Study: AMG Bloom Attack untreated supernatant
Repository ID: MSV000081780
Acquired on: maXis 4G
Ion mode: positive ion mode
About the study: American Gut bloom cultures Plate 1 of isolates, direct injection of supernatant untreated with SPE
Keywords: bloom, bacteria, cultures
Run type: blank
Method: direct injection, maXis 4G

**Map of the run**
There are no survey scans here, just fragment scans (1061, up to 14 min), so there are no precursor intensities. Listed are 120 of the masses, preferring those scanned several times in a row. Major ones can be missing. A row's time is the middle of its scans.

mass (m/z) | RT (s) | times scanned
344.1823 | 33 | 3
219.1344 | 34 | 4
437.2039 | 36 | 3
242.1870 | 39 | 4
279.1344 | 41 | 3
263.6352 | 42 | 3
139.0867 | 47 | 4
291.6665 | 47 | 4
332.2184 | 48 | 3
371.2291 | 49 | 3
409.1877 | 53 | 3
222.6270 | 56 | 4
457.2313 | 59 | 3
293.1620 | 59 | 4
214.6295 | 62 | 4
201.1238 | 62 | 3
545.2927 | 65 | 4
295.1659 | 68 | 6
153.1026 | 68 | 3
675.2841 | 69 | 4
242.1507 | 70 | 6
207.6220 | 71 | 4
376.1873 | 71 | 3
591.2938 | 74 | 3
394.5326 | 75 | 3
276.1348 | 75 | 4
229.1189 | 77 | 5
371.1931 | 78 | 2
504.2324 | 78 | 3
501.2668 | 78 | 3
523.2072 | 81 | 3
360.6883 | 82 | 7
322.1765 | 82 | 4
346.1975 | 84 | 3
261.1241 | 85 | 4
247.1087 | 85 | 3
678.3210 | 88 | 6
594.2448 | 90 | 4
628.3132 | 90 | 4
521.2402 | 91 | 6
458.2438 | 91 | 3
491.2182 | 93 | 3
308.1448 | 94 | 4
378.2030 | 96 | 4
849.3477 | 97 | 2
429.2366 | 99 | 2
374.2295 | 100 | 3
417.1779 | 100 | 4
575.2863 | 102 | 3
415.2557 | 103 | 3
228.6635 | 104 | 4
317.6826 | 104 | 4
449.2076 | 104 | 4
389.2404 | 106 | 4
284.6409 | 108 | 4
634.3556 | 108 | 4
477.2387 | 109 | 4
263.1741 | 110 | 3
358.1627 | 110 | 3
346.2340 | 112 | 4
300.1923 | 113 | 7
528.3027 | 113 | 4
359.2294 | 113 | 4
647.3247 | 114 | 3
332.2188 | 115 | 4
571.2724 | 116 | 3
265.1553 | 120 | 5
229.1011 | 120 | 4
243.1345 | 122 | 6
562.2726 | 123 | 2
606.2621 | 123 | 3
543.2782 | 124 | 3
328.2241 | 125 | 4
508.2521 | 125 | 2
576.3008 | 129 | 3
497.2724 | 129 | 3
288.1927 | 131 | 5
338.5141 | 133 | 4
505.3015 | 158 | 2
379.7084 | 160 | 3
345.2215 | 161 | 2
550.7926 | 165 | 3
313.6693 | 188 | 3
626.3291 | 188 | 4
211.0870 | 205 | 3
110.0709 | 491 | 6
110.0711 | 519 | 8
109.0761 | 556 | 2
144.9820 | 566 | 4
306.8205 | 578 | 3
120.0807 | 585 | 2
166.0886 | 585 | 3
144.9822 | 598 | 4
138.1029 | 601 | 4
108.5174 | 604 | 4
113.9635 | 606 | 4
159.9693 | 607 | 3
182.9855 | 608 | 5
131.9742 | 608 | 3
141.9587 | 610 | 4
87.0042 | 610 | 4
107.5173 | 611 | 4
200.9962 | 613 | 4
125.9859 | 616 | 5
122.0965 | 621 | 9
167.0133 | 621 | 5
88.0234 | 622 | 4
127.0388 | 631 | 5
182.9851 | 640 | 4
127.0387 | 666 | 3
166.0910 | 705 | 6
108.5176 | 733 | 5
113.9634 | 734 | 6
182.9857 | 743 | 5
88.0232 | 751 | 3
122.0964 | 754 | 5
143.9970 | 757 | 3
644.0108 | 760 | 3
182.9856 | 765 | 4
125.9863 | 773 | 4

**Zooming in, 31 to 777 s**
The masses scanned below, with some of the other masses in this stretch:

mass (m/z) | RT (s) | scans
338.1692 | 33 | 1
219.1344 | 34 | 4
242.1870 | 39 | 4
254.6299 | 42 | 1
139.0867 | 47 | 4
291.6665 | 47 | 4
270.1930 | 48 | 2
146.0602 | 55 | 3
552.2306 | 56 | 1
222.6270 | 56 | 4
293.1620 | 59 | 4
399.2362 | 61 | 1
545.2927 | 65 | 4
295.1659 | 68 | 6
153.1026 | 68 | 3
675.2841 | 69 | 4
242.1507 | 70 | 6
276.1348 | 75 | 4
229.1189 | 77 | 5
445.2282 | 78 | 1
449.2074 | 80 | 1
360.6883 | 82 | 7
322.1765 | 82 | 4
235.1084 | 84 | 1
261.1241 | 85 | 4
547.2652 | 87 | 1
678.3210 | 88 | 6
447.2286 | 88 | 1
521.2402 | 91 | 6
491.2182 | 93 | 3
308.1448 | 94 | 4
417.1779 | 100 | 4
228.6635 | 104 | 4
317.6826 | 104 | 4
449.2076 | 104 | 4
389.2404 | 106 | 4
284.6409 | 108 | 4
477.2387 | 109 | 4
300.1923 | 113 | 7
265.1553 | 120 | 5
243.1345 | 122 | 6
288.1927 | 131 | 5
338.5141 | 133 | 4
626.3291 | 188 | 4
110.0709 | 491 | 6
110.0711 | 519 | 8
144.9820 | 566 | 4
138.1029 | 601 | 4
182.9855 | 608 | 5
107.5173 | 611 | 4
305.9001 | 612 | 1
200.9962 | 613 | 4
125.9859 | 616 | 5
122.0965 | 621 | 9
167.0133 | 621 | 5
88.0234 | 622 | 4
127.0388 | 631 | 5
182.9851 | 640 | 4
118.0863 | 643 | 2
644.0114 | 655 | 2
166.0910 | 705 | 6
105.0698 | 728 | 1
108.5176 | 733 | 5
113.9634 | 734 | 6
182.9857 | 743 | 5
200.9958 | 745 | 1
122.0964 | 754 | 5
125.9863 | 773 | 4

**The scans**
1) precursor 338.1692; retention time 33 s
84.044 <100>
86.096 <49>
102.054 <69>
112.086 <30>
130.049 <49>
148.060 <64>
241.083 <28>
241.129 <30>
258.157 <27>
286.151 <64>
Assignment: Low-mass fragments fit 130.049 C5H8NO3+, 112.086 C5H10N3+, 86.096 C5H12N+, 84.044 C4H6NO+.

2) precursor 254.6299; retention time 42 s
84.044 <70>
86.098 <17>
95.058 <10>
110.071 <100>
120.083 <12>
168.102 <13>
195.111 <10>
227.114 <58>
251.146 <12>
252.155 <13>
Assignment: No confident match or formula.

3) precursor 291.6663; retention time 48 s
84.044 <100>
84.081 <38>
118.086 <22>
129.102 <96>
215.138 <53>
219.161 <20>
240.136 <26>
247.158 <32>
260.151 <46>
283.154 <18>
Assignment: Low-mass fragments fit 84.081 C5H10N+, 84.044 C4H6NO+.

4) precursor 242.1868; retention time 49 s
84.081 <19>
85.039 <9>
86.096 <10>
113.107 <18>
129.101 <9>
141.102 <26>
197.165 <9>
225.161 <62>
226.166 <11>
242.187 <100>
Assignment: Ion C12H24N3O2+, likely [M+H]+ of C12H23N3O2; structure open. (p = 0.72).
Peak formulas, by exact mass:
- m/z 242.187 C12H24N3O2+ (precursor)
- m/z 197.165 C11H21N2O+ loss of CH3NO
- m/z 141.102 C7H13N2O+
- m/z 129.101 C6H13N2O+
- m/z 113.107 C6H13N2+
- m/z 86.096 C5H12N+
- m/z 85.039 C3H5N2O+
- m/z 84.081 C5H10N+
Candidates for C12H23N3O2 [M+H]+, with the chance of each:
- 40% 3-(4-aminobutyl)-6-(2-methylpropyl)piperazine-2,5-dione, CC(C)CC1NC(=O)C(CCCCN)NC1=O
- 10% 3-(4-aminobutyl)-6-[(2S)-butan-2-yl]piperazine-2,5-dione, CCC(C)C1NC(=O)C(CCCCN)NC1=O (in silico)
- 50% not listed

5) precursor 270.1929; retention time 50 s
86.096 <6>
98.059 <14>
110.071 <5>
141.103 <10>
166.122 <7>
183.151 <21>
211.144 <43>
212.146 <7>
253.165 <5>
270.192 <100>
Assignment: [M+H]+ of C12H23N5O2; a weak lead is cyclo(L-Leu-Arg), CC(C)CC1NC(=O)C(CCCNC(=N)N)NC1=O or something close to it. (p = 0.52).
Peak formulas, by exact mass:
- m/z 270.192 C12H24N5O2+ (precursor)
- m/z 211.144 C11H19N2O2+ loss of CH5N3
- m/z 166.122 C10H16NO+
- m/z 141.103 C7H13N2O+
- m/z 110.071 C5H8N3+
- m/z 98.059 C5H8NO+
- m/z 86.096 C5H12N+
Candidates for C12H23N5O2 [M+H]+, with the chance of each:
- 44% cyclo(L-Leu-Arg), CC(C)CC1NC(=O)C(CCCNC(=N)N)NC1=O
- 7% CCC(C)C1NC(=O)C(CCCNC(=N)N)NC1=O (in silico)
- 49% not listed

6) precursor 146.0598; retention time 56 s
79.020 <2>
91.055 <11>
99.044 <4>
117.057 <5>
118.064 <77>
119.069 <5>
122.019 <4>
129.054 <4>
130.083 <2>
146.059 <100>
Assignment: Composition C9H8NO+; not identified further. This scan alone may not settle the call. (p = 0.97).
Peak formulas, by exact mass:
- m/z 146.059 C9H8NO+ (precursor)
- m/z 118.064 C8H8N+ loss of CO
- m/z 91.055 C7H7+ loss of C2HNO

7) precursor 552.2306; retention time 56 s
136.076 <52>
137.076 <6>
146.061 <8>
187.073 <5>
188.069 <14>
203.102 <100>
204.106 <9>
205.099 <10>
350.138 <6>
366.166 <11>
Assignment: [M+H]+ of C24H33N5O10; a weak lead is CC(NC(=O)C(N)CC(=O)O)C(=O)NC(Cc1ccc(O)cc1)C(=O)N1CCCC1C(=O)NC(CO)C(=O)O or something close to it. (p = 0.53). Class: Polypeptides.
Peak formulas, by exact mass:
- m/z 366.166 C17H24N3O6+
- m/z 350.138 C21H20NO4+
- m/z 203.102 C8H15N2O4+
- m/z 188.069 C9H8N4O+•
- m/z 136.076 C8H10NO+

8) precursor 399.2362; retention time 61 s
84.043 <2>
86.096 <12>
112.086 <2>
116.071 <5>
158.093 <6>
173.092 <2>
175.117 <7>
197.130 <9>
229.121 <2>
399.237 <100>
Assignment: Ion C17H31N6O5+, likely [M+H]+ of C17H30N6O5; structure open. (p = 0.91).
Peak formulas, by exact mass:
- m/z 399.237 C17H31N6O5+ (precursor)
- m/z 173.092 C7H13N2O3+
- m/z 158.093 C6H12N3O2+
- m/z 116.071 C5H10NO2+
- m/z 112.086 C5H10N3+
- m/z 86.096 C5H12N+
Candidates for C17H30N6O5 [M+H]+, with the chance of each:
- 13% CC(C)CC(NC(=O)C1CCC(=O)N1)C(=O)NC(CCCN=C(N)N)C(=O)O
- 8% Pyroglutamylisoleucylarginine, CCC(C)C(NC(=O)C1CCC(=O)N1)C(=O)NC(CCCN=C(N)N)C(=O)O
- 79% not listed

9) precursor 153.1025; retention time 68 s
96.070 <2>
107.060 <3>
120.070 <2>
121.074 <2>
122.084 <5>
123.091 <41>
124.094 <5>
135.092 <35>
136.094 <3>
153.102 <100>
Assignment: Ion C8H13N2O+, likely [M+H]+ of C8H12N2O; structure open. This scan alone may not settle the call. (p = 0.87).
Peak formulas, by exact mass:
- m/z 153.102 C8H13N2O+ (precursor)
- m/z 135.092 C8H11N2+ loss of H2O
- m/z 123.091 C7H11N2+ loss of CH2O
- m/z 122.084 C7H10N2+•
- m/z 107.060 C6H7N2+ loss of C2H6O
Candidates for C8H12N2O [M+H]+, with the chance of each:
- 13% 2-(3,6-dimethylpyrazin-2-yl)ethanol, Cc1cnc(C)c(CCO)n1
- 3% CCc1cncc(CCO)n1 (in silico)
- 3% Cc1cnc(CCO)c(C)n1 (in silico)
- 3% CCc1cnc(CCO)cn1 (in silico)
- 78% not listed

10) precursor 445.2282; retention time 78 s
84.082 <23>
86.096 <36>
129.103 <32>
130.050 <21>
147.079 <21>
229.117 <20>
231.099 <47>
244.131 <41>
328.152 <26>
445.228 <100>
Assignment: Low-mass fragments fit 130.050 C5H8NO3+, 86.096 C5H12N+.

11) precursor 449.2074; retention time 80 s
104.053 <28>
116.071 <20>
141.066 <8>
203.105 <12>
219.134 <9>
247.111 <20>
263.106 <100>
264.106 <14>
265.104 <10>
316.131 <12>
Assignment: Best ion formula, uncertain: C18H33N4O7S+. This scan alone may not settle the call. (p = 0.73).
Peak formulas, by exact mass:
- m/z 263.106 C10H19N2O4S+
- m/z 247.111 C10H19N2O3S+
- m/z 219.134 C9H19N2O4+
- m/z 203.105 C11H13N3O+•
- m/z 141.066 C6H9N2O2+
- m/z 116.071 C5H10NO2+
- m/z 104.053 C4H10NS+
Candidates for C18H32N4O7S [M+H]+, with the chance of each:
- 24% CSCCC(NC(=O)C(NC(=O)C(N)C(C)O)C(C)O)C(=O)N1CCCC1C(=O)O
- 76% not listed

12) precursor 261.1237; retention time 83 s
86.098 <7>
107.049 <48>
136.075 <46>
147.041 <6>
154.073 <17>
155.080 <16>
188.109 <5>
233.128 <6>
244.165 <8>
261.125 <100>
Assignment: Likely cyclo(tyrosyl-prolyl), O=C1NC(Cc2ccc(O)cc2)C(=O)N2CCCC12 or a close isomer (C14H16N2O3, [M+H]+). This scan alone may not settle the call. (p = 0.85).
Peak formulas, by exact mass:
- m/z 261.125 C14H17N2O3+ (precursor)
- m/z 233.128 C13H17N2O2+ loss of CO
- m/z 154.073 C7H10N2O2+•
- m/z 136.075 C8H10NO+
- m/z 107.049 C7H7O+

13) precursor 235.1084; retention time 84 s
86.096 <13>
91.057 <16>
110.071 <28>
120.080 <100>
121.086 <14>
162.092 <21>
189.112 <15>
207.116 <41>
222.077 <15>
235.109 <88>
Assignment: Composition C12H15N2O3+; not identified further. This scan alone may not settle the call.

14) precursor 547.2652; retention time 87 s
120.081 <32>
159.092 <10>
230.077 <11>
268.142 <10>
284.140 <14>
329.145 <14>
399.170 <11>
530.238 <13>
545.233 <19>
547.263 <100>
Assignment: Losses from the precursor: NH3 to 530.238. Low-mass fragments fit 159.092 C10H11N2+, 120.081 C8H10N+.

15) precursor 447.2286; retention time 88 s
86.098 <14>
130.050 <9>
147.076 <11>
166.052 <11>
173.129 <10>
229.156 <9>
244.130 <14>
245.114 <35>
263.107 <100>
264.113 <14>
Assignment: Best ion formula, uncertain: C19H35N4O6S+.

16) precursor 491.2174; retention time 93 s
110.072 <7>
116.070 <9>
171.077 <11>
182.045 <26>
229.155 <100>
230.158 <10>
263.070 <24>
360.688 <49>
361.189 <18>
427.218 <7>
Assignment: Ion C20H35N4O8S+, likely [M+H]+ of C20H34N4O8S; structure open. (p = 0.82).
Peak formulas, by exact mass:
- m/z 427.218 C19H31N4O7+ loss of CH4OS
- m/z 361.189 C15H29N4O4S+
- m/z 229.155 C11H21N2O3+
- m/z 182.045 C8H8NO4+
- m/z 171.077 C7H11N2O3+
- m/z 116.070 C5H10NO2+
- m/z 110.072 C5H8N3+

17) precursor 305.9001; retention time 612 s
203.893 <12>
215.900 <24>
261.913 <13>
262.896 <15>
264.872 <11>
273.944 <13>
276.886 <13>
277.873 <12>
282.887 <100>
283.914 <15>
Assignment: Reads as inorganic or metal-containing ion. (p = 0.65)

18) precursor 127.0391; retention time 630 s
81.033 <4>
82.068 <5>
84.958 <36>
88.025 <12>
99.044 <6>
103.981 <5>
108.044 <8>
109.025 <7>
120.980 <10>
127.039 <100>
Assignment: Best ion formula, uncertain: C6H7O3+.

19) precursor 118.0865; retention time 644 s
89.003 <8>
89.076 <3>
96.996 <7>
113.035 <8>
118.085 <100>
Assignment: Composition C5H12NO2+; not identified further.

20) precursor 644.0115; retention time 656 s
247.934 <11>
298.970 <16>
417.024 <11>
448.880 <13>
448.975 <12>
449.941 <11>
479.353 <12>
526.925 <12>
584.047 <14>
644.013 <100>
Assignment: Reads as inorganic or metal-containing ion. (p = 0.65)

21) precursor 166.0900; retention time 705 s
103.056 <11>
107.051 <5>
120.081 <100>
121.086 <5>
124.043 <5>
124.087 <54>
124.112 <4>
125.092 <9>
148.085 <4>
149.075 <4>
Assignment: No confident match or formula.

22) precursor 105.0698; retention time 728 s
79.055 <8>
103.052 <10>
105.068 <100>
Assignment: Composition C8H9+; not identified further. This scan alone may not settle the call.

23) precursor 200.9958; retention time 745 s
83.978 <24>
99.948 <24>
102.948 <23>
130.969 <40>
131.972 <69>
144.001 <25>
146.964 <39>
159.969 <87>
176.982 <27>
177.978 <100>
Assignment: Reads as inorganic or metal-containing ion. (p = 0.65)

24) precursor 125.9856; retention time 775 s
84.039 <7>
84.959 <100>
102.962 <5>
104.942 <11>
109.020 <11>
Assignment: Reads as inorganic or metal-containing ion. (p = 0.65)

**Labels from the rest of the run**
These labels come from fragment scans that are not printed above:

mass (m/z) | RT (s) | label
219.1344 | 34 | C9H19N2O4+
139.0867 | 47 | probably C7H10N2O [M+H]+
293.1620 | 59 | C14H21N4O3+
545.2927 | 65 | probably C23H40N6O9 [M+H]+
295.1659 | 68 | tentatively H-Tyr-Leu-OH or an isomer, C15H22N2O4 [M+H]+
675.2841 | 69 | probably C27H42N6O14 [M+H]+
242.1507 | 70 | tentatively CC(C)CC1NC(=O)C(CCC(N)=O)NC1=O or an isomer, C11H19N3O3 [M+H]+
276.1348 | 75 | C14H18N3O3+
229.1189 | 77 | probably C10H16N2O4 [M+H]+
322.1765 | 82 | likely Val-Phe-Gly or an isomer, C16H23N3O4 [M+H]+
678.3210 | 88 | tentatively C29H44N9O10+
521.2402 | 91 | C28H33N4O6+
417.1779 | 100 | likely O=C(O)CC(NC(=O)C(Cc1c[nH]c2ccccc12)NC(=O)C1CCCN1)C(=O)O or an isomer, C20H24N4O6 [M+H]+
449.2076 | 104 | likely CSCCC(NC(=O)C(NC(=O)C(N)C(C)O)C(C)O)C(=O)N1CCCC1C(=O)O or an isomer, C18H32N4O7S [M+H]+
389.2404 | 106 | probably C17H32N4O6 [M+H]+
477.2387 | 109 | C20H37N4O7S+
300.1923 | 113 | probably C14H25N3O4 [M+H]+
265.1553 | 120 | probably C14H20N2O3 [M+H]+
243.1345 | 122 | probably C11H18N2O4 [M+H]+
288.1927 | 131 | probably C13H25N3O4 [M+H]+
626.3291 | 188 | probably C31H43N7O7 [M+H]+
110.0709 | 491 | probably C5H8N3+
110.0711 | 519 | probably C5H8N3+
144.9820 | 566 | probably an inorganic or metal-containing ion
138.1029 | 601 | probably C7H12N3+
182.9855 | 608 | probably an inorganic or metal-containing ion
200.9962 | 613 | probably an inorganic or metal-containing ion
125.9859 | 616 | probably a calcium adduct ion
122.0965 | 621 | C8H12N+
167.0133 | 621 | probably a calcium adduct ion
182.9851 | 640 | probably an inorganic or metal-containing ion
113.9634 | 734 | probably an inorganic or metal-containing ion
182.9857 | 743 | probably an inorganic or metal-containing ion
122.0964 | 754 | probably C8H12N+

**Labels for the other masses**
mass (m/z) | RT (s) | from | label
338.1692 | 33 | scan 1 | not assigned
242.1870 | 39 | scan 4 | probably C12H23N3O2 [M+H]+
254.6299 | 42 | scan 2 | not assigned
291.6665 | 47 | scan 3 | not assigned
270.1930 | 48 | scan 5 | tentatively cyclo(L-Leu-Arg) or an isomer, C12H23N5O2 [M+H]+
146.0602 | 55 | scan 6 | probably C9H8NO+
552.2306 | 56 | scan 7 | tentatively CC(NC(=O)C(N)CC(=O)O)C(=O)NC(Cc1ccc(O)cc1)C(=O)N1CCCC1C(=O)NC(CO)C(=O)O or an isomer, C24H33N5O10 [M+H]+
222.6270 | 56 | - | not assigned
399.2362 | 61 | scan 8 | probably C17H30N6O5 [M+H]+
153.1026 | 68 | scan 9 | probably C8H12N2O [M+H]+
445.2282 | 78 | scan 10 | not assigned
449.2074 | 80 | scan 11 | tentatively C18H33N4O7S+
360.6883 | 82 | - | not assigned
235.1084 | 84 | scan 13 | probably C12H15N2O3+
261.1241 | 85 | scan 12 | likely cyclo(tyrosyl-prolyl) or an isomer, C14H16N2O3 [M+H]+
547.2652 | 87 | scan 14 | not assigned
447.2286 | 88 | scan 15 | tentatively C19H35N4O6S+
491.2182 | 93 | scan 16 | probably C20H34N4O8S [M+H]+
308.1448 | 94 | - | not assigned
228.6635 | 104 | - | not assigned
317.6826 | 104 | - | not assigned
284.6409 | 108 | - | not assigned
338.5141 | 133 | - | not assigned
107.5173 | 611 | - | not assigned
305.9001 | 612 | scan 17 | probably an inorganic or metal-containing ion
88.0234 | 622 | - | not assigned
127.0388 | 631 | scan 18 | tentatively C6H7O3+
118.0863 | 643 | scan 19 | probably C5H12NO2+
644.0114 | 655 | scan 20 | probably an inorganic or metal-containing ion
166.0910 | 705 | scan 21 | not assigned
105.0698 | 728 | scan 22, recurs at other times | probably C8H9+ (perhaps background, or a peak's tail)
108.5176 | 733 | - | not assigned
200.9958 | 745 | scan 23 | probably an inorganic or metal-containing ion
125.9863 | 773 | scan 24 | probably an inorganic or metal-containing ion